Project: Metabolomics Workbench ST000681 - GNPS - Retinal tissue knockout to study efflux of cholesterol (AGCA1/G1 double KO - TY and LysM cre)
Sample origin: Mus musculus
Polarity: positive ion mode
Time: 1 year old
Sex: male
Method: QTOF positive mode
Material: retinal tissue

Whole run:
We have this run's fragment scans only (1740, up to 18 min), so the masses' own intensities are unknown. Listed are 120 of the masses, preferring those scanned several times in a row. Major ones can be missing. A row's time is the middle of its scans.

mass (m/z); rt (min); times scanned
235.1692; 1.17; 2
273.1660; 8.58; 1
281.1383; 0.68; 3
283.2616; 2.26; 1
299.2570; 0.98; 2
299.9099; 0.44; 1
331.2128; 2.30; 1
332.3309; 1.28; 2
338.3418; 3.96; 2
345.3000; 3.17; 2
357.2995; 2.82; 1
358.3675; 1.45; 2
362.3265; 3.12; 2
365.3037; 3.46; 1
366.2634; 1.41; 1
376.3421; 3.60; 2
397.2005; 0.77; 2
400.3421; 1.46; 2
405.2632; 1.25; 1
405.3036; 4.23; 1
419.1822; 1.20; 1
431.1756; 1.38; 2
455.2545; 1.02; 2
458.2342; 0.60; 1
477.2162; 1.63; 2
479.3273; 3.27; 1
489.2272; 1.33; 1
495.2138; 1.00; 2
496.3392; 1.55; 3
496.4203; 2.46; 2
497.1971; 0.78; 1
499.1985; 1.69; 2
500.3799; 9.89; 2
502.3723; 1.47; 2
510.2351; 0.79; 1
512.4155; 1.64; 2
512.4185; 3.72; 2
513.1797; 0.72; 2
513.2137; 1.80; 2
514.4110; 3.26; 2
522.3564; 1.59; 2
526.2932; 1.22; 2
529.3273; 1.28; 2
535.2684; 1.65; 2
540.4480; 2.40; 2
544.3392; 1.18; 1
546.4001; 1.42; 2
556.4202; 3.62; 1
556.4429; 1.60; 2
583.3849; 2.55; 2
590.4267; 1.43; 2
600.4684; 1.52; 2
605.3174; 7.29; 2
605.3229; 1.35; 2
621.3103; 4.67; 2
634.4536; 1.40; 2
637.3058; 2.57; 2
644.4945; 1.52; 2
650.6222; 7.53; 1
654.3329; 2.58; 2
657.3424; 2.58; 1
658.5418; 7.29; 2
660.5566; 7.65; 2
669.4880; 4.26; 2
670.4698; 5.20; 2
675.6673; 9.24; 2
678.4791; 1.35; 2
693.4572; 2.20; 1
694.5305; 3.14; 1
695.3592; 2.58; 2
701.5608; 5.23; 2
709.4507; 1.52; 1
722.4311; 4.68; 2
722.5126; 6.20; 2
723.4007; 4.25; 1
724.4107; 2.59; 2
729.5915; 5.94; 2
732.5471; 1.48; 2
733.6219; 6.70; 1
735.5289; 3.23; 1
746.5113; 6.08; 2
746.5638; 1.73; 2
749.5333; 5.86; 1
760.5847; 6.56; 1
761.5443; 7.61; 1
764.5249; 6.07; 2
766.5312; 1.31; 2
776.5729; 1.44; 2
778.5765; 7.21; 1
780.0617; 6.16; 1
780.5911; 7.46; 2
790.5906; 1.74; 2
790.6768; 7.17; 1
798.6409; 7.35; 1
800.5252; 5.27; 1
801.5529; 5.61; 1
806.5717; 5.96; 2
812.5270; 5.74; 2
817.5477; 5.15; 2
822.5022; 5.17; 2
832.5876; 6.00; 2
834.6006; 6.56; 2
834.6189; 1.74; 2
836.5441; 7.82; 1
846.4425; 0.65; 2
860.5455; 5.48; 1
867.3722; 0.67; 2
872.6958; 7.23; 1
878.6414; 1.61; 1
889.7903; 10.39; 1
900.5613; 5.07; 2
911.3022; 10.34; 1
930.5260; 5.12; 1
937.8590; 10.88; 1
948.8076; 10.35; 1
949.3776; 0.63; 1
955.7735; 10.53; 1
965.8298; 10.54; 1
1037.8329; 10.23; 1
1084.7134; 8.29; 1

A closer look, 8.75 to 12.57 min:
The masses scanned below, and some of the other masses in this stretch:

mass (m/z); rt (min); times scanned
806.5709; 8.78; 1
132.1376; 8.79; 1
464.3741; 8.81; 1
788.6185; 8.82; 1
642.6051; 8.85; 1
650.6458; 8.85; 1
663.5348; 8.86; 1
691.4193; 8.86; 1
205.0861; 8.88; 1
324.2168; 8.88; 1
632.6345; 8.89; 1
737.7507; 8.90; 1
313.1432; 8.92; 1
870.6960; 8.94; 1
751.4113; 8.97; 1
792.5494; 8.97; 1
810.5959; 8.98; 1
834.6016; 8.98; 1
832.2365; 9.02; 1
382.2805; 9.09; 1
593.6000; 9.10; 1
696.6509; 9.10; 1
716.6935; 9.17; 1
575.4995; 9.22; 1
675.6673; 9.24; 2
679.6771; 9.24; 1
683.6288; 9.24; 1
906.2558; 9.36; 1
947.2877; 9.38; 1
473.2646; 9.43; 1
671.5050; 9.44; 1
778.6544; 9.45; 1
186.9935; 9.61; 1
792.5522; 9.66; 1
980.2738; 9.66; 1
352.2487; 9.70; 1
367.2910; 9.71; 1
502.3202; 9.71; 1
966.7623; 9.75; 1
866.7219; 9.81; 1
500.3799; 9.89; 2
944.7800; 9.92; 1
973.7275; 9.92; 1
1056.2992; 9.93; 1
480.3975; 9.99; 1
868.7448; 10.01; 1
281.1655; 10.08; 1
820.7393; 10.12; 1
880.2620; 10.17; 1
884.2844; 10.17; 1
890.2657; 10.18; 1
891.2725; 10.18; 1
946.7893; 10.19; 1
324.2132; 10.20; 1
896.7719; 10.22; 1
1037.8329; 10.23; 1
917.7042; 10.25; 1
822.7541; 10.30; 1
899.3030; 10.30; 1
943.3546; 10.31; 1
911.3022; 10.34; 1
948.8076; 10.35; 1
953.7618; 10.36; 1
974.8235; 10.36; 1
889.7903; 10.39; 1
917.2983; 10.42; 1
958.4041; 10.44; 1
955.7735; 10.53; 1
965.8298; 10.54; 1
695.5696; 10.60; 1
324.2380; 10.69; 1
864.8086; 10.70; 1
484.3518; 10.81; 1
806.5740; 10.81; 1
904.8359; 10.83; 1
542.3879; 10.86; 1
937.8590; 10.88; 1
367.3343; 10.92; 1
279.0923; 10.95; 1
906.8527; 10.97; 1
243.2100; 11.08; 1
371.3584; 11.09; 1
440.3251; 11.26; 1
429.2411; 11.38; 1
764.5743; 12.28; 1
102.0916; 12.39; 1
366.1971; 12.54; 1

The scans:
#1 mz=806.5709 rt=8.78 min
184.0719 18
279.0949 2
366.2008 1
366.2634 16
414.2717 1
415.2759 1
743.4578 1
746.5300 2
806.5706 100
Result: Fragments are those of a phosphatidylcholine. Mass fits PC 38:6, C46H80NO8P, as [M+H]+. Sum composition; the individual chains are not resolved.
Annotated peaks:
  806.5706 precursor
  366.2634 C21H36NO4+
  184.0719 C5H15NO4P+

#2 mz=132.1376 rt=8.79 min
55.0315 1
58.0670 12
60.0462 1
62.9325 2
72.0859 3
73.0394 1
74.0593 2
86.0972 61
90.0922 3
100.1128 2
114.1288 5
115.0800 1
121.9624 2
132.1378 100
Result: Likely formula C7H17NO ([M+H]+, ion C7H18NO+). Class: Organonitrogen compounds.
Annotated peaks:
  132.1378 precursor
  90.0922 C4H12NO+ loss of C3H6
  86.0972 C5H12N+ loss of C2H6O

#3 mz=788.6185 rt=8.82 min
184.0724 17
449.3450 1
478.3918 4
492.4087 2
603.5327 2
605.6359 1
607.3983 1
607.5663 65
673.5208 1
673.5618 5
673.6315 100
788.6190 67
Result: Ion formula probably C44H87NO8P+.

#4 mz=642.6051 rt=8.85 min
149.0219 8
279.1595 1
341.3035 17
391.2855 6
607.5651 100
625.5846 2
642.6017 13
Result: Ion formula probably C39H80NO5+.
Annotated peaks:
  642.6017 precursor
  607.5651 C39H75O4+ loss of H2O + NH3
  341.3035 C21H41O3+

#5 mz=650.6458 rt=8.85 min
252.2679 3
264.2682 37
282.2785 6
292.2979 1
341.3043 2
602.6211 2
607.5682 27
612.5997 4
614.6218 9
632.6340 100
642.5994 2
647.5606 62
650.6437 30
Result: Lipid: Cer 18:1;O2/24:0 (C42H83NO3, [M+H]+).
Annotated peaks:
  650.6437 precursor
  632.6340 C42H82NO2+ loss of H2O
  614.6218 C42H80NO+ loss of 2 H2O
  282.2785 C18H36NO+
  264.2682 C18H34N+

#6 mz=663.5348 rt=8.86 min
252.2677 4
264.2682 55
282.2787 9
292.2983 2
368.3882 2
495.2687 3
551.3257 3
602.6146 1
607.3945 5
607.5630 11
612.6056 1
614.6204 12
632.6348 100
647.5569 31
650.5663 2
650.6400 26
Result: Ion formula probably C39H76KO5+. This ion alone may not settle the call. Much of the strong signal is not assigned to this ion.

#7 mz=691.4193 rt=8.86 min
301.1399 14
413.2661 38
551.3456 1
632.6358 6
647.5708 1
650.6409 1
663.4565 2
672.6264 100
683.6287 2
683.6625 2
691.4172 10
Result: Likely formula C40H60O8 ([M+Na]+, ion C40H60NaO8+). Much of the strong signal is not assigned to this ion.

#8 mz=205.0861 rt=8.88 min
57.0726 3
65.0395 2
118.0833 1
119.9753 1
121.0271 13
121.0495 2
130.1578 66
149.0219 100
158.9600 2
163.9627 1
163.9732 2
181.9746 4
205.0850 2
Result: Ion formula probably C12H13O3+. May be an in-source fragment.

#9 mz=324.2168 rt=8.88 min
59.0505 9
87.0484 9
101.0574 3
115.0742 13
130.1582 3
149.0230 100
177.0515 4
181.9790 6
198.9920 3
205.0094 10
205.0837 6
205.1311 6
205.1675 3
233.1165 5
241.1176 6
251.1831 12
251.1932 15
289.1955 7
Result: Ion formula probably C18H30NO4+. Class: Benzene and substituted derivatives.
Annotated peaks:
  149.0230 C8H5O3+
  115.0742 C6H11O2+

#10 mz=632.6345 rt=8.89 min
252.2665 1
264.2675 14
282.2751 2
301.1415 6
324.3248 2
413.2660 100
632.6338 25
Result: Ion formula probably C42H82NO2+. Much of the strong signal is not assigned to this ion.

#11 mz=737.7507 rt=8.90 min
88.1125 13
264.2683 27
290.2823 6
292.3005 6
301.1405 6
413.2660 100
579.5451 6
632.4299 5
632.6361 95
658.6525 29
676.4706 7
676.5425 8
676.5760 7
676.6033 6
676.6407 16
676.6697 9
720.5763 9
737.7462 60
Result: Ion formula probably C47H97N2O3+. Much of the strong signal is not assigned to this ion.

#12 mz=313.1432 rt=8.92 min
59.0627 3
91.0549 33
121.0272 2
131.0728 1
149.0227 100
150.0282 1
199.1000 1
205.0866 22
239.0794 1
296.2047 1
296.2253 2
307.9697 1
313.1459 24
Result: [M+H]+ of C19H20O4; probably Benzyl butyl phthalate, CCCCOC(=O)c1ccccc1C(=O)OCc1ccccc1 or a near isomer. Class: Benzene and substituted derivatives.
Annotated peaks:
  313.1459 precursor
  205.0866 C12H13O3+
  149.0227 C8H5O3+
  91.0549 C7H7+
Ranked candidates for C19H20O4 [M+H]+:
  Benzyl butyl phthalate, CCCCOC(=O)c1ccccc1C(=O)OCc1ccccc1 (0.45)
  not listed (0.55)

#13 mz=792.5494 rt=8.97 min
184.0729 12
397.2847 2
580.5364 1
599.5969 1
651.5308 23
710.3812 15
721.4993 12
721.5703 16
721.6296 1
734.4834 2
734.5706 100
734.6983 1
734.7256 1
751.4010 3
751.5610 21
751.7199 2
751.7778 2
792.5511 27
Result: Ion formula probably C43H80NNaO8P+.

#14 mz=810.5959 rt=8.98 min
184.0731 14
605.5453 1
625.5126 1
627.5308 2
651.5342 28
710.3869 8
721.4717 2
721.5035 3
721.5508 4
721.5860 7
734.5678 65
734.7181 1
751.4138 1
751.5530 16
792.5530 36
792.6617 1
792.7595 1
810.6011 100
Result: Ion formula probably C46H85NO8P+. This scan alone may not settle the call.
Annotated peaks:
  810.6011 precursor
  751.5530 C43H78NO7P+•
  734.5678 C40H81NO8P+ loss of C6H4
  721.5860 C44H82O5P+ loss of C2H3NO3
  721.5508 C43H78O6P+ loss of C3H7NO2
  184.0731 C5H15NO4P+

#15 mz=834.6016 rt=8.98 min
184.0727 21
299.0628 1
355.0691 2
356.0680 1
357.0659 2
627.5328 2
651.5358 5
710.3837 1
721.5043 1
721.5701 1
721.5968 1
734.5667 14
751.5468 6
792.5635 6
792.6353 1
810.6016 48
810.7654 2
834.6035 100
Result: Ion formula C48H85NO8P+; adduct and structure open.

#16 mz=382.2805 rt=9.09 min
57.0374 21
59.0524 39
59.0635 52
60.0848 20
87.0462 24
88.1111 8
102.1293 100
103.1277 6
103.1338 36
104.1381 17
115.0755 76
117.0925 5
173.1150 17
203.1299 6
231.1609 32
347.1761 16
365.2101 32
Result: Ion formula probably C18H40NO7+. The call may need more than this one scan. Much of the strong signal is not assigned to this ion.

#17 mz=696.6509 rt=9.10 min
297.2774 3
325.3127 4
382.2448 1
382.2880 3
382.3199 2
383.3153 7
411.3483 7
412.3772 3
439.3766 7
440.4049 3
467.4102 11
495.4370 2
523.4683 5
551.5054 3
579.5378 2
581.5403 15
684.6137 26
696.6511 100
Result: Ion formula probably C43H86NO5+.
Annotated peaks:
  696.6511 precursor
  551.5054 C35H67O4+
  523.4683 C33H63O4+
  495.4370 C31H59O4+
  467.4102 C29H55O4+
  439.3766 C27H51O4+
  412.3772 C25H50NO3+
  411.3483 C25H47O4+
  383.3153 C23H43O4+
  297.2774 C19H37O2+

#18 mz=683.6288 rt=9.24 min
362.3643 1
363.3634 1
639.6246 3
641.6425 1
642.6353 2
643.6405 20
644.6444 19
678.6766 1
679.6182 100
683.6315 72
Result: Likely inorganic or metal-containing ion.

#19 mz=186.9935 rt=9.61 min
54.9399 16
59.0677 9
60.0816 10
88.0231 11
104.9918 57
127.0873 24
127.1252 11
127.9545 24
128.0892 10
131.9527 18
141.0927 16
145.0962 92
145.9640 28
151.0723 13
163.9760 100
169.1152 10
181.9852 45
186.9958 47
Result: No annotation.

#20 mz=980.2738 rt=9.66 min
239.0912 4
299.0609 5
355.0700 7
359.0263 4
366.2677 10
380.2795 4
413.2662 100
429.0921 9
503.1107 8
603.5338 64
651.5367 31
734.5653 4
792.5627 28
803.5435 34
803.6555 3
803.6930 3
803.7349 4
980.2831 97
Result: Likely siloxane background ion. This scan alone may not settle the call.

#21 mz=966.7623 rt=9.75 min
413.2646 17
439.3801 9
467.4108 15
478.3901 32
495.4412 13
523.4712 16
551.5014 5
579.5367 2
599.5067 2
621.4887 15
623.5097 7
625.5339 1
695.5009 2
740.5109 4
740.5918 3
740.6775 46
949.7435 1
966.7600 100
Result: Ion formula probably C63H100NO6+.
Annotated peaks:
  966.7600 precursor
  740.6775 C45H90NO6+
  623.5097 C37H69NO6+•
  621.4887 C41H65O4+
  551.5014 C35H67O4+
  495.4412 C31H59O4+
  478.3901 C29H52NO4+
  467.4108 C29H55O4+

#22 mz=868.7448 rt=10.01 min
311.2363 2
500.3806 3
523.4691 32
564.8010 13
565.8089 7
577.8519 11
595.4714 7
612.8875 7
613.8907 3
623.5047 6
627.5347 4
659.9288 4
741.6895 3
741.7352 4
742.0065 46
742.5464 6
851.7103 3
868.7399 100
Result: [M+NH4]+ of TG 52:6, C55H94O6 (rule-based lipid annotation). Only the total of carbons and double bonds is known.
Annotated peaks:
  868.7399 precursor
  851.7103 C55H95O6+ loss of NH3
  741.6895 C53H89O+
  627.5347 C41H71O4+
  623.5047 C41H67O4+
  595.4714 C39H63O4+
  523.4691 C33H63O4+
  311.2363 C22H31O+

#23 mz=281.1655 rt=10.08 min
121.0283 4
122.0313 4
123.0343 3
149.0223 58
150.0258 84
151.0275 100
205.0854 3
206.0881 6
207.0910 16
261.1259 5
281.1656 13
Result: Ion formula probably C16H23O4+. What was isolated is the M+2 isotope of that ion.

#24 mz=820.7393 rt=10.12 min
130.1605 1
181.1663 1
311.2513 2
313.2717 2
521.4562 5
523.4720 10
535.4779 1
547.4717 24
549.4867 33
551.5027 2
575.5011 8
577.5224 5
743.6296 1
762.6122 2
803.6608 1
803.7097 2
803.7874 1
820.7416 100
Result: triacylglycerol; TG 48:2; C51H94O6; [M+NH4]+. Sum composition; the individual chains are not resolved.
Annotated peaks:
  820.7416 precursor
  803.7097 C51H95O6+ loss of NH3
  575.5011 C37H67O4+
  551.5027 C35H67O4+
  549.4867 C35H65O4+
  547.4717 C35H63O4+
  523.4720 C33H63O4+
  521.4562 C33H61O4+
  313.2717 C19H37O3+

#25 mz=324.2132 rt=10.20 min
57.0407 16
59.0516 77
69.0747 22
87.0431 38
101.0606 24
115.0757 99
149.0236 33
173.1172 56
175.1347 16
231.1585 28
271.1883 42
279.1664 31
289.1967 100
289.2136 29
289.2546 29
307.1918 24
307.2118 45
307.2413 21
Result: By mass alone: 115.0757 C6H11O2+, 101.0606 C5H9O2+, 87.0431 C4H7O2+.

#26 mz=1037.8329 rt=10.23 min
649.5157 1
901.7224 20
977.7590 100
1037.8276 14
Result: Ion formula probably C67H109N2O6+. This ion alone may not settle the call.
Annotated peaks:
  1037.8276 precursor
  977.7590 C65H101O6+ loss of C2H8N2
  901.7224 C59H97O6+

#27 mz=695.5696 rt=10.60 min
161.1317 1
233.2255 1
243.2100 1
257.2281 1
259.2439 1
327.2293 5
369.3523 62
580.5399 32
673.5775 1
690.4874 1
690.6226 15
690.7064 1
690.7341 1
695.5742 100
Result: Likely the lipid CE 20:4 (C47H76O2, [M+Na]+).
Annotated peaks:
  695.5742 precursor
  369.3523 C27H45+

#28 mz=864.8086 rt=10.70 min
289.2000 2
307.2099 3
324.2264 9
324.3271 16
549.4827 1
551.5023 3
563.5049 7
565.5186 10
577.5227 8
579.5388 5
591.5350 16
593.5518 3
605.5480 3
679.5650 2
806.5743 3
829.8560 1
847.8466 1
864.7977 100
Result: Ion formula probably C54H106NO6+. This scan alone may not settle the call.
Annotated peaks:
  864.7977 precursor
  605.5480 C39H73O4+
  593.5518 C38H73O4+
  591.5350 C38H71O4+
  565.5186 C36H69O4+
  563.5049 C36H67O4+
  551.5023 C35H67O4+
  324.3271 C21H42NO+
  307.2099 C15H31O6+
  289.2000 C15H29O5+

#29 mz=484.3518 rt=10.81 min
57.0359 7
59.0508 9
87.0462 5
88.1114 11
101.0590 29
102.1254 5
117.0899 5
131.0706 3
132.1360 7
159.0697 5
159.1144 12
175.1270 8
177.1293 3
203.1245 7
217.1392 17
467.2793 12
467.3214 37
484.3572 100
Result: By mass alone: 131.0706 C6H11O3+, 88.1114 C5H14N+.

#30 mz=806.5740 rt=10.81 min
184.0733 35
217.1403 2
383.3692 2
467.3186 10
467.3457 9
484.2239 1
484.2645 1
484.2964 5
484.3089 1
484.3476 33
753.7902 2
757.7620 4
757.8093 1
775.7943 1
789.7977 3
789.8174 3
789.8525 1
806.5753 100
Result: Lipid: PC 38:6 (C46H80NO8P, [M+H]+). Only the total of carbons and double bonds is known.
Annotated peaks:
  806.5753 precursor
  484.2964 C26H45O6P+•
  383.3692 C28H47+
  184.0733 C5H15NO4P+

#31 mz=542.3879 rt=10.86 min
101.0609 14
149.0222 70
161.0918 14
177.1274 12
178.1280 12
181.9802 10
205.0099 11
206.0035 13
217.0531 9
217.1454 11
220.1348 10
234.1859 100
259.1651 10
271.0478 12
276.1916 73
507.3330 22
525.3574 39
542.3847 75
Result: Neutral losses: NH3 to 525.3574. By mass alone: 161.0918 C6H13N2O3+.

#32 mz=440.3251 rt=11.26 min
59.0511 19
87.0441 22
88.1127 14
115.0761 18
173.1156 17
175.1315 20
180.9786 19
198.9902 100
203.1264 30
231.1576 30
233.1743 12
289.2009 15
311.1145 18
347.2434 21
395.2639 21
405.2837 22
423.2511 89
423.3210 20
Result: By mass alone: 115.0761 C6H11O2+, 88.1127 C5H14N+, 87.0441 C4H7O2+.

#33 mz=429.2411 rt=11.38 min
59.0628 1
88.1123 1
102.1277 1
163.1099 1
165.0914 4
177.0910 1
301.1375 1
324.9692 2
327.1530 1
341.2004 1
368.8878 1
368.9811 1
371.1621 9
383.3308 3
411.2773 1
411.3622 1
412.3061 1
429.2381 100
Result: By mass alone: 102.1277 C6H16N+, 88.1123 C5H14N+.

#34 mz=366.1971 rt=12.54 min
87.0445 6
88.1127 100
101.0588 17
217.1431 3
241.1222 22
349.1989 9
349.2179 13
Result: By mass alone: 88.1127 C5H14N+, 87.0445 C4H7O2+.

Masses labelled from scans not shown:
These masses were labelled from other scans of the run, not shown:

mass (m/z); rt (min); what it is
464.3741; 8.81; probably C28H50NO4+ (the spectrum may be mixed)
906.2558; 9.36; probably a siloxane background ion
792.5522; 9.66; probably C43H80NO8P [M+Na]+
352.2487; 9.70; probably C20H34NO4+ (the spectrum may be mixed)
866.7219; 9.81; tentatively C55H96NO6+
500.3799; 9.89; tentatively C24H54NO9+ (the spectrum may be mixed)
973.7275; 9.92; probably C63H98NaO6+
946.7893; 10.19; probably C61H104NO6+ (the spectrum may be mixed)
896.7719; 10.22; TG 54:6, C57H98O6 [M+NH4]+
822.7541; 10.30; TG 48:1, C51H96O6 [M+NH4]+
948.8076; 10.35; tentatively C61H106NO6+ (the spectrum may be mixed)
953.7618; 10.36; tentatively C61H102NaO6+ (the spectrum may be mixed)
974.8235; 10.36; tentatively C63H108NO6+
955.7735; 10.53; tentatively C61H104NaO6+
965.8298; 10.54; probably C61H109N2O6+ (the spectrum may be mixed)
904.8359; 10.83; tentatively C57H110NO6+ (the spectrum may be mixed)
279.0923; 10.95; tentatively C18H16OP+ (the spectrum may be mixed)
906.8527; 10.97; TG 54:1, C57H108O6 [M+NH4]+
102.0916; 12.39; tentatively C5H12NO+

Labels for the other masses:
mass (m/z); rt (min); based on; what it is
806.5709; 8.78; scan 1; PC 38:6, C46H80NO8P [M+H]+
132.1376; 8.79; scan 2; probably C7H17NO [M+H]+
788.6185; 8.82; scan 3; tentatively C44H87NO8P+
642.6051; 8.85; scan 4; tentatively C39H80NO5+
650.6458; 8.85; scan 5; Cer 18:1;O2/24:0, C42H83NO3 [M+H]+
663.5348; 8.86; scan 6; tentatively C39H76KO5+ (the spectrum may be mixed)
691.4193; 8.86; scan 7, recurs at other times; probably C40H60O8 [M+Na]+ (the spectrum may be mixed) (perhaps background, or a peak's tail)
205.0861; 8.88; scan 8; tentatively C12H13O3+
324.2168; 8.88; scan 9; tentatively C18H30NO4+
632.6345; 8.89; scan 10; tentatively C42H82NO2+ (the spectrum may be mixed)
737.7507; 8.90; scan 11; tentatively C47H97N2O3+ (the spectrum may be mixed)
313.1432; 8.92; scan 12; likely Benzyl butyl phthalate or an isomer, C19H20O4 [M+H]+, usually a lab contaminant
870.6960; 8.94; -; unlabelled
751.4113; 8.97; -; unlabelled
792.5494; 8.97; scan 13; tentatively C43H80NNaO8P+
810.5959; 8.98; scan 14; tentatively C46H85NO8P+
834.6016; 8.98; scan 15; probably C48H85NO8P+
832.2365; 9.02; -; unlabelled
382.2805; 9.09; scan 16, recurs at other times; tentatively C18H40NO7+ (the spectrum may be mixed) (perhaps background, or a peak's tail)
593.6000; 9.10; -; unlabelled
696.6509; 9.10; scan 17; tentatively C43H86NO5+
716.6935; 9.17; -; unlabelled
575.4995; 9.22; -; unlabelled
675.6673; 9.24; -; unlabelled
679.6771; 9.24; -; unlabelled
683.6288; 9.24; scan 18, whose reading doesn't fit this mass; unlabelled
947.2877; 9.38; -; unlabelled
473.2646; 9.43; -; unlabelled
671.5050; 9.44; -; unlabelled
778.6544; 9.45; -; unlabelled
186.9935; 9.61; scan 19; unlabelled
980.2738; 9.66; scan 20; probably a siloxane background ion
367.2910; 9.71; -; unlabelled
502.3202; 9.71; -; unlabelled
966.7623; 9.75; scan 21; tentatively C63H100NO6+
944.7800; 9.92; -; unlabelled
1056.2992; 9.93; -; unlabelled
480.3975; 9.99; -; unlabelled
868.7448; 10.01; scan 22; TG 52:6, C55H94O6 [M+NH4]+
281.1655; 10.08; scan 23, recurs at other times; perhaps an isotope peak of C16H23O4+ (perhaps background, or a peak's tail)
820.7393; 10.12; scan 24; TG 48:2, C51H94O6 [M+NH4]+
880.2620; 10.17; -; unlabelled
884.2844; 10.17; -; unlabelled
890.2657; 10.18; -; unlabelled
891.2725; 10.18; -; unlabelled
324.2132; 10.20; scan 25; unlabelled
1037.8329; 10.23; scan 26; tentatively C67H109N2O6+
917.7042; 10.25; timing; probably [M+K]+ of the molecule that gives 896.7719 (TG 54:6)
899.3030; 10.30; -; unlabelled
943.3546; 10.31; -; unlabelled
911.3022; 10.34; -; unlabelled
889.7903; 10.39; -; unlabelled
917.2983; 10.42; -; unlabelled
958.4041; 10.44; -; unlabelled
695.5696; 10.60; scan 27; likely CE 20:4, C47H76O2 [M+Na]+
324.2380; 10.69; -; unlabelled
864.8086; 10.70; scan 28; tentatively C54H106NO6+
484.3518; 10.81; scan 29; unlabelled
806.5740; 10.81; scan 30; PC 38:6, C46H80NO8P [M+H]+
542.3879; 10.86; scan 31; unlabelled
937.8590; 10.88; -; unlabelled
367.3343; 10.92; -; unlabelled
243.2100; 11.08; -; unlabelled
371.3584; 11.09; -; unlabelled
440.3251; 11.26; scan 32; unlabelled
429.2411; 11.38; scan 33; unlabelled
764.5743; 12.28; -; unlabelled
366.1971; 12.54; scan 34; unlabelled

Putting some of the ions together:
- At 10.22 min, 2 masses probably come from one molecule, TG 54:6 (C57H98O6): 896.7719 [M+NH4]+ and 917.7042 [M+K]+.